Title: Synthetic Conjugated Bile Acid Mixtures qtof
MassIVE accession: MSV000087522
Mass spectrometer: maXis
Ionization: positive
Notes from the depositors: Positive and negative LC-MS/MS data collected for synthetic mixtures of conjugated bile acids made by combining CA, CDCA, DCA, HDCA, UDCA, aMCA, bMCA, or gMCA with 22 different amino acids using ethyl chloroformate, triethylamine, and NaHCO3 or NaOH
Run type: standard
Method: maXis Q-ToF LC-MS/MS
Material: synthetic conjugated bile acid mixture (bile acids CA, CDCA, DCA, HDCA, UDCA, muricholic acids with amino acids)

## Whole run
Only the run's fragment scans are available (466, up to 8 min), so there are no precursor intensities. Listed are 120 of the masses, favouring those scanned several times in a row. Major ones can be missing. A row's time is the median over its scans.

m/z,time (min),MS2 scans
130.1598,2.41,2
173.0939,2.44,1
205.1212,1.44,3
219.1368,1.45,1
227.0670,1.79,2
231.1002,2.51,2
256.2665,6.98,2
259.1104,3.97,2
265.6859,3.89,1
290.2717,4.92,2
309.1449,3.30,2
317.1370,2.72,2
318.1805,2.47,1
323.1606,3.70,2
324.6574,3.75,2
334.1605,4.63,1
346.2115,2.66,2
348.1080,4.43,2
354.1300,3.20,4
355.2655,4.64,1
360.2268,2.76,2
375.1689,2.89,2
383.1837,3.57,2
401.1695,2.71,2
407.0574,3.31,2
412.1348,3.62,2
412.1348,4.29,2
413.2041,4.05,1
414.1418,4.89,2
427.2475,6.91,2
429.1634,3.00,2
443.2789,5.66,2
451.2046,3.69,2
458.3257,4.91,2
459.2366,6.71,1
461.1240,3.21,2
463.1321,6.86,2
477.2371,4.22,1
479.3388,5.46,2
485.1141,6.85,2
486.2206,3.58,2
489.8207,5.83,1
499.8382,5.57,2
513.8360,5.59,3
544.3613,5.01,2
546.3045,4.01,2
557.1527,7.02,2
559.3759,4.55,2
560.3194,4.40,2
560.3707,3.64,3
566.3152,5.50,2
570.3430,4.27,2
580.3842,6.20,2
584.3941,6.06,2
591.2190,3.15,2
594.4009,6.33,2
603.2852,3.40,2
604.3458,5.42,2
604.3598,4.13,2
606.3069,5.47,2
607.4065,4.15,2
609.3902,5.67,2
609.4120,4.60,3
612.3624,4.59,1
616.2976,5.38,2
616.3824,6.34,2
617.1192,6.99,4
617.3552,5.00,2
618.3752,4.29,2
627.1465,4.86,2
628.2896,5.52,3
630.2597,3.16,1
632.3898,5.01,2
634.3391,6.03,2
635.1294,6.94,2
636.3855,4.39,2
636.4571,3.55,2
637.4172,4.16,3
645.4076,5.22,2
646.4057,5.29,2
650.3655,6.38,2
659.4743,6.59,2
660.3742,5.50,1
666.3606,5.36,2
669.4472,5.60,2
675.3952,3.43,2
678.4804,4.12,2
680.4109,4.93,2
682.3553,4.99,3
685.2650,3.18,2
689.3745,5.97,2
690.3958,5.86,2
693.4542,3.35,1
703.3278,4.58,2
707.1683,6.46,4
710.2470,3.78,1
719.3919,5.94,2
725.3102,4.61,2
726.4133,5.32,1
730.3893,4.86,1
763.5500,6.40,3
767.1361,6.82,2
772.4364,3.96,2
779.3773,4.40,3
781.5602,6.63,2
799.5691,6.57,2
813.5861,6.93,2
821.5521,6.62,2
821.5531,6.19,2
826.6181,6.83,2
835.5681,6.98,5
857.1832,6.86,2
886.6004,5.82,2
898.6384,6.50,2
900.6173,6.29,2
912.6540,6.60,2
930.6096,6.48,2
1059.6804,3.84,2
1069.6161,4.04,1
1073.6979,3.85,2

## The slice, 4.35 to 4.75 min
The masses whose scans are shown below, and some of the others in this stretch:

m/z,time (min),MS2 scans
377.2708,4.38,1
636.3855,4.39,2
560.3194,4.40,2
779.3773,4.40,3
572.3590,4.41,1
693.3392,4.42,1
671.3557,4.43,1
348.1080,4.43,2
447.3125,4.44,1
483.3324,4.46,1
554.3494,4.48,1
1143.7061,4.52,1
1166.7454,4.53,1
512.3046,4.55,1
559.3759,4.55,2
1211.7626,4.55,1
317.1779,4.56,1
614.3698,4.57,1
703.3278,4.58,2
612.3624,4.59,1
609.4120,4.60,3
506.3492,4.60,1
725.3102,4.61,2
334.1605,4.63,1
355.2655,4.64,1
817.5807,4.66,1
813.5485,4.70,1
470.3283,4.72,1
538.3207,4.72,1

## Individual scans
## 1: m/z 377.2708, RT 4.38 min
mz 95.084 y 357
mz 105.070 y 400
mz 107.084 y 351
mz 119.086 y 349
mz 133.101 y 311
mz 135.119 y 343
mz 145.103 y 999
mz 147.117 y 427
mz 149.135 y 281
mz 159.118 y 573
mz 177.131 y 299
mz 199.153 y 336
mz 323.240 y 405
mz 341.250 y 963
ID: Assigned product ions: 341.250 C23H33O2+, 159.118 C12H15+, 147.117 C11H15+, 145.103 C11H13+. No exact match. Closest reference: Muricholic acid, CC(CCC(=O)O)C1CCC2C3C(O)C(O)C4CC(O)CCC4(C)C3CCC12C ([M+H-H2O]+ 391.2843), shifted by -14.0157 (-CH2). Ion formula C23H37O4+. The link is tentative.

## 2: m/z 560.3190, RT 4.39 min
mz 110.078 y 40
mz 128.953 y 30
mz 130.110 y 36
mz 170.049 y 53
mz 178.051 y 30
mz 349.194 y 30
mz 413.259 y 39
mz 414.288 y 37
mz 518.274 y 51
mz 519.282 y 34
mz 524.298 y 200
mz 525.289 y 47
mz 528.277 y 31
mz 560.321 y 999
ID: Precursor loses H2O + NH3 to 525.289, 2 H2O to 524.298, C3H6 to 518.274. Likely Glu-CA, CC(CCC(=O)NC(CCC(=O)O)C(=O)O)C1CCC2C3C(O)CC4CC(O)CCC4(C)C3CC(O)C12C or a close isomer (C29H47NO8, [M+Na]+). Confidence 0.78. Class: Steroids and steroid derivatives. A better scan would help confirm this.
Ranked candidates for C29H47NO8 [M+Na]+:
Glu-CA, CC(CCC(=O)NC(CCC(=O)O)C(=O)O)C1CCC2C3C(O)CC4CC(O)CCC4(C)C3CC(O)C12C 17%
CC(CCC(=O)NC(CCC(=O)O)C(=O)O)C1C(O)CC2C3C(O)CC4CC(O)CCC4(C)C3CCC21C (in silico) 9%
not listed 74%

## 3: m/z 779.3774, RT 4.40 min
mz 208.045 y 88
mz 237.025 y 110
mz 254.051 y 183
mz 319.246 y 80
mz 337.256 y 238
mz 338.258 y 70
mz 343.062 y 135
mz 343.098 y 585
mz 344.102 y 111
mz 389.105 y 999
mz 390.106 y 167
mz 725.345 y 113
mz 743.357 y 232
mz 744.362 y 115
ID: Precursor loses 2 H2O to 743.357, 3 H2O to 725.345. No formula scored well. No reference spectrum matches.

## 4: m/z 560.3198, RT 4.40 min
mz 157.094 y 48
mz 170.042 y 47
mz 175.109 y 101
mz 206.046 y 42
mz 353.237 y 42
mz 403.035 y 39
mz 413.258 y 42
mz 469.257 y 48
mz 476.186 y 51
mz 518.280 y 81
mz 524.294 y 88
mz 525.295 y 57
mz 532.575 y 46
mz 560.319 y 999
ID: Precursor loses C3H6 to 518.280, C3H9NO2 to 469.257. Ion formula C29H47NNaO8+; adduct and structure open. A better scan would help confirm this.

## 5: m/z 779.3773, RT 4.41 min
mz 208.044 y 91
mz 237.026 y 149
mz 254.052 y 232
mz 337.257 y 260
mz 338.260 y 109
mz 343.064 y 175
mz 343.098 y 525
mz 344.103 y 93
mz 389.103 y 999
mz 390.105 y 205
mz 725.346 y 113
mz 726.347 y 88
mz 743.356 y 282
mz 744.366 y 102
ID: Precursor loses 2 H2O to 743.356, 3 H2O to 725.346. No formula scored well. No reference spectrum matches.

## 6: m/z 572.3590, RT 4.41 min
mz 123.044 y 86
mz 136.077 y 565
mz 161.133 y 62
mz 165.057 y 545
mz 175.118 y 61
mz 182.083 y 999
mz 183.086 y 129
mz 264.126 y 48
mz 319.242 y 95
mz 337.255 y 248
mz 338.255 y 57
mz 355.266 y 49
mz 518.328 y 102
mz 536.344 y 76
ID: Tyr-CA, CC(CCC(=O)NC(Cc1ccc(O)cc1)C(=O)O)C1CCC2C3C(O)CC4CC(O)CCC4(C)C3CC(O)C12C or a close isomer (C33H49NO7, [M+H]+). Confidence 0.91.
Ranked candidates for C33H49NO7 [M+H]+:
Tyr-CA, CC(CCC(=O)NC(Cc1ccc(O)cc1)C(=O)O)C1CCC2C3C(O)CC4CC(O)CCC4(C)C3CC(O)C12C 39%
CC(CCC(=O)NC(Cc1ccc(O)cc1)C(=O)O)C1C(O)CC2C3C(O)CC4CC(O)CCC4(C)C3CCC21C (in silico) 3%
not listed 58%

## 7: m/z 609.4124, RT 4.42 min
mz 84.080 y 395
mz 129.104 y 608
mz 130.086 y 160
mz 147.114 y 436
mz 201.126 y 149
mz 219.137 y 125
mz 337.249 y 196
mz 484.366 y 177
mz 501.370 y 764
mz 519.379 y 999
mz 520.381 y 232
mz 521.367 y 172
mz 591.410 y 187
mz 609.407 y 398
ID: Precursor loses H2O to 591.410. Low-mass fragments fit 84.080 C5H10N+. Often a marker: 84.080 (lysine or pipecolate immonium); isomers are possible. No formula scored well. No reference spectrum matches.

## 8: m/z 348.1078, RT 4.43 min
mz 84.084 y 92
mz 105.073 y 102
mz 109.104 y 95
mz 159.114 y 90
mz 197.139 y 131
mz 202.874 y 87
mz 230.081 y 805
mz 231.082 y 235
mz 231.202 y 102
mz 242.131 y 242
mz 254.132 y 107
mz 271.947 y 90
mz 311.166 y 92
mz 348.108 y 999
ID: Ion C15H19NNaO7+, likely [M+Na]+ of C15H19NO7; structure open. Confidence 0.85. Class: Carboxylic acids and derivatives. This ion alone may not settle the call.

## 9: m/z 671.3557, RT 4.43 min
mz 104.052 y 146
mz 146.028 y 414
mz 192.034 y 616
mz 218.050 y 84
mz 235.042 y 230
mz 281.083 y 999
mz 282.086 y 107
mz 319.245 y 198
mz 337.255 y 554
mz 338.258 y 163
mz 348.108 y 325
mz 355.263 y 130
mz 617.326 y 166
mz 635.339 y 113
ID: Precursor loses 2 H2O to 635.339, 3 H2O to 617.326. No formula scored well. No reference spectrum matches.

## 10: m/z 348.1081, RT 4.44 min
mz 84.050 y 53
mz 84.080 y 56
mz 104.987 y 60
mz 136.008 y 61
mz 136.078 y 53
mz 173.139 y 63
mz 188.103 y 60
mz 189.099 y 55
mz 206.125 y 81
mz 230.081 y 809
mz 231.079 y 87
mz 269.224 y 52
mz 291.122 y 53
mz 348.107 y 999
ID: Ion C15H19NNaO7+, likely [M+Na]+ of C15H19NO7; structure open. This ion alone may not settle the call. Confidence 0.76.

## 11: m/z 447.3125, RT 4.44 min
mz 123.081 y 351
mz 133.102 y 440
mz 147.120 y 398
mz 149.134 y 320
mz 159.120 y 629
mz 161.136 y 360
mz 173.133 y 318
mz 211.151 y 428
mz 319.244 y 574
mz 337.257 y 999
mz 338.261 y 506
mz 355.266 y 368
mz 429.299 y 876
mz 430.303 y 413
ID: Tentative composition C27H43O5+. Confidence 0.74.
Ranked candidates for C27H42O5 [M+H]+:
COC(=O)CCC(C)C1CCC2C3CC(=O)C4CC(OC(C)=O)CCC4(C)C3CCC12C 8%
COC(=O)CCC(C)C1CCC2C3CCC4CC(OC(C)=O)CCC4(C)C3CC(=O)C12C 4%
not listed 88%

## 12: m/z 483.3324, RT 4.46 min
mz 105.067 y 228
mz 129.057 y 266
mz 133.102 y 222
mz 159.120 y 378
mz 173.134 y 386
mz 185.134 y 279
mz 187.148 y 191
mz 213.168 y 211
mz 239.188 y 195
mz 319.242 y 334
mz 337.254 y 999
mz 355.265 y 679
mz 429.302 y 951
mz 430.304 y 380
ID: Fragments: 429.302 C27H41O4+, 355.265 C24H35O2+, 337.254 C24H33O+, 173.134 C13H17+. Ion formula C27H47O7+; adduct and structure open. Confidence 0.91. Class: Steroids and steroid derivatives.
Ranked candidates for C27H46O7 [M+H]+:
CC(CCC(=O)OCC(O)CO)C1CCC2C3C(O)CC4CC(O)CCC4(C)C3CC(O)C12C (in silico) 9%
CC(CCC(=O)OCC(O)CO)C1CCC2C3C(O)C(O)C4CC(O)CCC4(C)C3CCC12C (in silico) 4%
not listed 87%

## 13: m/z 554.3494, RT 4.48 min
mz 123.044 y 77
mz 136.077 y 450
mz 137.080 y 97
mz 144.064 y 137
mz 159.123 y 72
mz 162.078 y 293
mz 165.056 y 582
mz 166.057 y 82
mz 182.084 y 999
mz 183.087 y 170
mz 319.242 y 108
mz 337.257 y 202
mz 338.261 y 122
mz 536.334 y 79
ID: Appears at about the same time as scan 6, and together they fit one molecule, C33H49NO7, as [M+H]+ there and [M+H-H2O]+ here. So this ion is probably C33H48NO6+.

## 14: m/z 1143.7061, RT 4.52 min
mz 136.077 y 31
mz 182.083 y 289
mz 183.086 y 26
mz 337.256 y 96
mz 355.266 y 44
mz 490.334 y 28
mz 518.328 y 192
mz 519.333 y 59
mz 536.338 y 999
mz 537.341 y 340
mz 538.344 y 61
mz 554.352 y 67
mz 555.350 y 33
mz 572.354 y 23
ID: Assigned product ions: 518.328 C33H44NO4+, 337.256 C24H33O+, 182.083 C9H12NO3+. Ion formula C66H99N2O14+; adduct and structure open. Much of the strong signal is not assigned to this ion.

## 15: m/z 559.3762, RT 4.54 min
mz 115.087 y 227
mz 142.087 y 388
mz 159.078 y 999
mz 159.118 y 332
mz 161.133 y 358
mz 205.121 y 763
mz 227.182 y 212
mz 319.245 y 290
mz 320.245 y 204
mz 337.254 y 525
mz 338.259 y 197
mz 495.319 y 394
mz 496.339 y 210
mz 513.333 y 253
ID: Ion C30H52N2NaO6+, likely [M+Na]+ of C30H52N2O6; structure open. Confidence 0.81. Class: Steroids and steroid derivatives. A better scan would help confirm this.
Ranked candidates for C30H52N2O6 [M+Na]+:
Lys-bMCA, CC(CCC(=O)NC(CCCCN)C(=O)O)C1CCC2C3C(O)C(O)C4CC(O)CCC4(C)C3CCC12C (in silico) 16%
not listed 84%

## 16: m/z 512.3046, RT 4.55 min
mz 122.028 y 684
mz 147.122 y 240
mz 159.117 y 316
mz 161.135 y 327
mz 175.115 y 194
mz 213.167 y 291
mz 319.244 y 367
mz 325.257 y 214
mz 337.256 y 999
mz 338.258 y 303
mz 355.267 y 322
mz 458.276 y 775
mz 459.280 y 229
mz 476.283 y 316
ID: Fragment formulas: 458.276 C27H40NO3S+, 319.244 C24H31+, 161.135 C12H17+, 122.028 C3H8NO2S+. Ion C27H46NO6S+, likely [M+H]+ of C27H45NO6S; structure open. Confidence 0.98. Class: Steroids and steroid derivatives.

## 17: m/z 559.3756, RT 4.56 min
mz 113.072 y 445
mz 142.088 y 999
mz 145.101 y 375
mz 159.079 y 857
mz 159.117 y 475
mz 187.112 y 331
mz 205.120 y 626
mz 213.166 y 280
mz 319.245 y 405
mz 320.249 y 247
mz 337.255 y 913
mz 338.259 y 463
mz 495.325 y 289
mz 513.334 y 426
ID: Precursor loses C2H6O to 513.334. Ion C30H52N2NaO6+, likely [M+Na]+ of C30H52N2O6; structure open. A better scan would help confirm this. Confidence 0.76.
Ranked candidates for C30H52N2O6 [M+Na]+:
Lys-bMCA, CC(CCC(=O)NC(CCCCN)C(=O)O)C1CCC2C3C(O)C(O)C4CC(O)CCC4(C)C3CCC12C (in silico) 16%
not listed 84%

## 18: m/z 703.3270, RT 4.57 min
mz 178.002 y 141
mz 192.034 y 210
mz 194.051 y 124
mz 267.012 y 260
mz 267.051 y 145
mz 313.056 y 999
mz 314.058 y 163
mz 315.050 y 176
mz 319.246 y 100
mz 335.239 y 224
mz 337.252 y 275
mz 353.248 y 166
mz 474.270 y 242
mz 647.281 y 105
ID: No formula scored well. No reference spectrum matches.

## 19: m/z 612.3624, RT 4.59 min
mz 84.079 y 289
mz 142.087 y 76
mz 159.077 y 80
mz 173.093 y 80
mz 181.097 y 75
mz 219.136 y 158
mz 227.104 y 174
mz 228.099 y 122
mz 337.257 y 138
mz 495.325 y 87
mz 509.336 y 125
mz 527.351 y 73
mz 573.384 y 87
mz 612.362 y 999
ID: No formula scored well. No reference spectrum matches.

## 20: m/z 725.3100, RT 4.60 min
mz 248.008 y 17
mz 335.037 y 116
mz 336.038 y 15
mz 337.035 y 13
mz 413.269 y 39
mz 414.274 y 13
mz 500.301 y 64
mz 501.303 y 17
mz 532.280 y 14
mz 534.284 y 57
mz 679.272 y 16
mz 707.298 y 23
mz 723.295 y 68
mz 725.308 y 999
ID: Precursor loses H2O to 707.298, C2H6O to 679.272. Candidate ion formulas, none certain: C41H45N2O10+, score 0.14. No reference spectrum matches.

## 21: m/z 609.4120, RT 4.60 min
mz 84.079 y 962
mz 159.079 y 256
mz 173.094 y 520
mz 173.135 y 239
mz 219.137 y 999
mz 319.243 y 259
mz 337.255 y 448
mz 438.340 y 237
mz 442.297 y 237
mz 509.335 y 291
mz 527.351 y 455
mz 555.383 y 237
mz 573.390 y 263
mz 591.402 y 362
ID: Precursor loses H2O to 591.402, 2 H2O to 573.390, 3 H2O to 555.383. No formula scored well. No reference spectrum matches.

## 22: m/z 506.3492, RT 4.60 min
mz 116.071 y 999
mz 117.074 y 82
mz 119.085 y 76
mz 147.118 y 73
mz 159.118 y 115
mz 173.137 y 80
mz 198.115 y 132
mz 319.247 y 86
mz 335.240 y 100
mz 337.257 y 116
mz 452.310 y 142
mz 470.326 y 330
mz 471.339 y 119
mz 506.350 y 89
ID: Level 3: C29H47NO6 | [M+H]+ | Pro-gMCA or isomer | CC(CCC(=O)N1CCCC1C(=O)O)C1CCC2C3C(O)C(O)C4CC(O)CCC4(C)C3CCC12C

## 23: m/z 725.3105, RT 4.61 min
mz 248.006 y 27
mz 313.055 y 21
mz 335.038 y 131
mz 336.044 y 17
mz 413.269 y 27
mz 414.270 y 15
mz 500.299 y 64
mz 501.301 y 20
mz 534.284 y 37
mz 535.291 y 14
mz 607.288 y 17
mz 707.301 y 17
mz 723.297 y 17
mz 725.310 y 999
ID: Precursor loses H2O to 707.301. Candidate ion formulas, none certain: C41H45N2O10+, score 0.12. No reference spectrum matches.

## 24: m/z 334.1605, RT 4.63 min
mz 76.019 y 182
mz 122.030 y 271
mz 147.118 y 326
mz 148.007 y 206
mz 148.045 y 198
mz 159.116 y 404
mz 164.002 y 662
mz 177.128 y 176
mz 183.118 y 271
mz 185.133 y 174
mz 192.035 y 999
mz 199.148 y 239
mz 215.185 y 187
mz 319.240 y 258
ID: No formula scored well. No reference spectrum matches.

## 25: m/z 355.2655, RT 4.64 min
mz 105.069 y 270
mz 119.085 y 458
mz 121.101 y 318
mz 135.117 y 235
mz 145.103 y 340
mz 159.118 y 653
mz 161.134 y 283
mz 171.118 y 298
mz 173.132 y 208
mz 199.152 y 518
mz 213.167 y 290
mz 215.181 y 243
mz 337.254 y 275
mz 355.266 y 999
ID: Tentative composition C24H35O2+. Confidence 0.84.

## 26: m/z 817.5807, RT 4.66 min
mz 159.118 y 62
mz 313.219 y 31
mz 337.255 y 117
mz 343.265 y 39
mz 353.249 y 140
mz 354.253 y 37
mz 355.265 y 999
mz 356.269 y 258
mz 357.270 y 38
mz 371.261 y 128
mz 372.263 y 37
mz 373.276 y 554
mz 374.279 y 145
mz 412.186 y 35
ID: Tentative composition C48H81O10+. Confidence 0.72.

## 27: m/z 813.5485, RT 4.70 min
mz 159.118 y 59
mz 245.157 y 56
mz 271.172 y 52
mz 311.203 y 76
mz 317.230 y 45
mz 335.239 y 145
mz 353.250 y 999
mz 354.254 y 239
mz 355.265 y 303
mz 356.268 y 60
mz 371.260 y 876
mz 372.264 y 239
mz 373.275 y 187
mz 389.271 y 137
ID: Peaks explained: 389.271 C24H37O4+, 371.260 C24H35O3+, 353.250 C24H33O2+, 335.239 C24H31O+, 311.203 C21H27O2+, 159.118 C12H15+. Level 3: C24H38O5 | [2M+H]+ | 3-Dehydrocholic acid or isomer | CC(CCC(=O)O)C1CCC2C3C(O)CC4CC(=O)CCC4(C)C3CC(O)C12C Could also be 3-alpha-7-beta-12-keto (CC(CCC(=O)O)C1CCC2C3C(O)CC4CC(O)CCC4(C)C3CC(=O)C12C). Belongs to Steroids and steroid derivatives.

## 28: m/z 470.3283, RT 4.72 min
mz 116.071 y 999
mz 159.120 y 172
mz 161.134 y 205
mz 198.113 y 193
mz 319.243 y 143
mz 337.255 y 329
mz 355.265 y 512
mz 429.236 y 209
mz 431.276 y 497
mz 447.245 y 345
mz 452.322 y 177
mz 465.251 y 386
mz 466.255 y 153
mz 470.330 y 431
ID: Ion C29H44NO4+, likely [M+H]+ of C29H43NO4; structure open. Confidence 0.71. Class: Steroids and steroid derivatives.

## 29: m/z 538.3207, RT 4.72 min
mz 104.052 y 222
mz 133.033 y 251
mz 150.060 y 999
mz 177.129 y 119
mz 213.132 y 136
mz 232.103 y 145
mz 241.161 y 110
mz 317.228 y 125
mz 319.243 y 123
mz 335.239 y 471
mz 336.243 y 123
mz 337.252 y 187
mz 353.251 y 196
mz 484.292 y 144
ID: Fragments: 335.239 C21H35OS+, 150.060 C5H12NO2S+. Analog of Met-bMCA (CSCCC(NC(=O)CCC(C)C1CCC2C3C(O)C(O)C4CC(O)CCC4(C)C3CCC12C)C(=O)O); mass difference -2.0157, -H2. Ion C29H48NO6S+, neutral C29H47NO6S. The scaffold is a hypothesis.

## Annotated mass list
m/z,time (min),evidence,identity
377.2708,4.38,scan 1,C23H37O4+
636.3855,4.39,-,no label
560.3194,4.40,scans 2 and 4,"likely Glu-CA or an isomer, C29H47NO8 [M+Na]+"
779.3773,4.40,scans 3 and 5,no label
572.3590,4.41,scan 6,"Tyr-CA or an isomer, C33H49NO7 [M+H]+"
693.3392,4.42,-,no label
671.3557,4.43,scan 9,no label
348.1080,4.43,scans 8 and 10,probably C15H19NO7 [M+Na]+
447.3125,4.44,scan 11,tentatively C27H43O5+
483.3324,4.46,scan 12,C27H47O7+
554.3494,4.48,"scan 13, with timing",probably [M+H-H2O]+ of the molecule that gives 572.3590 (Tyr-CA or an isomer)
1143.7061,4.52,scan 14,probably C66H99N2O14+ (the spectrum may be mixed)
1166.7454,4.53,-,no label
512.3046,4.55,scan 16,probably C27H45NO6S [M+H]+
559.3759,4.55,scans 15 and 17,probably C30H52N2O6 [M+Na]+
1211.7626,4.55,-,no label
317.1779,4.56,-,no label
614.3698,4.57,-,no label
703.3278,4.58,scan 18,no label
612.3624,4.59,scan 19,no label
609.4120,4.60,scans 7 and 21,no label
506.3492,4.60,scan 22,"tentatively Pro-gMCA or an isomer, C29H47NO6 [M+H]+"
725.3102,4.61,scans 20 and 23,no label
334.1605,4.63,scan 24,no label
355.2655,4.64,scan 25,tentatively C24H35O2+
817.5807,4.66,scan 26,tentatively C48H81O10+
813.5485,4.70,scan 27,"tentatively 3-Dehydrocholic acid or an isomer, C24H38O5 [2M+H]+"
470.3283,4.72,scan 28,probably C29H43NO4 [M+H]+
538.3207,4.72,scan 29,C29H48NO6S+

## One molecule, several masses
- At 4.41 min, 2 masses probably come from one molecule, Tyr-CA or an isomer (C33H49NO7): 572.3590 [M+H]+ and 554.3494 [M+H-H2O]+.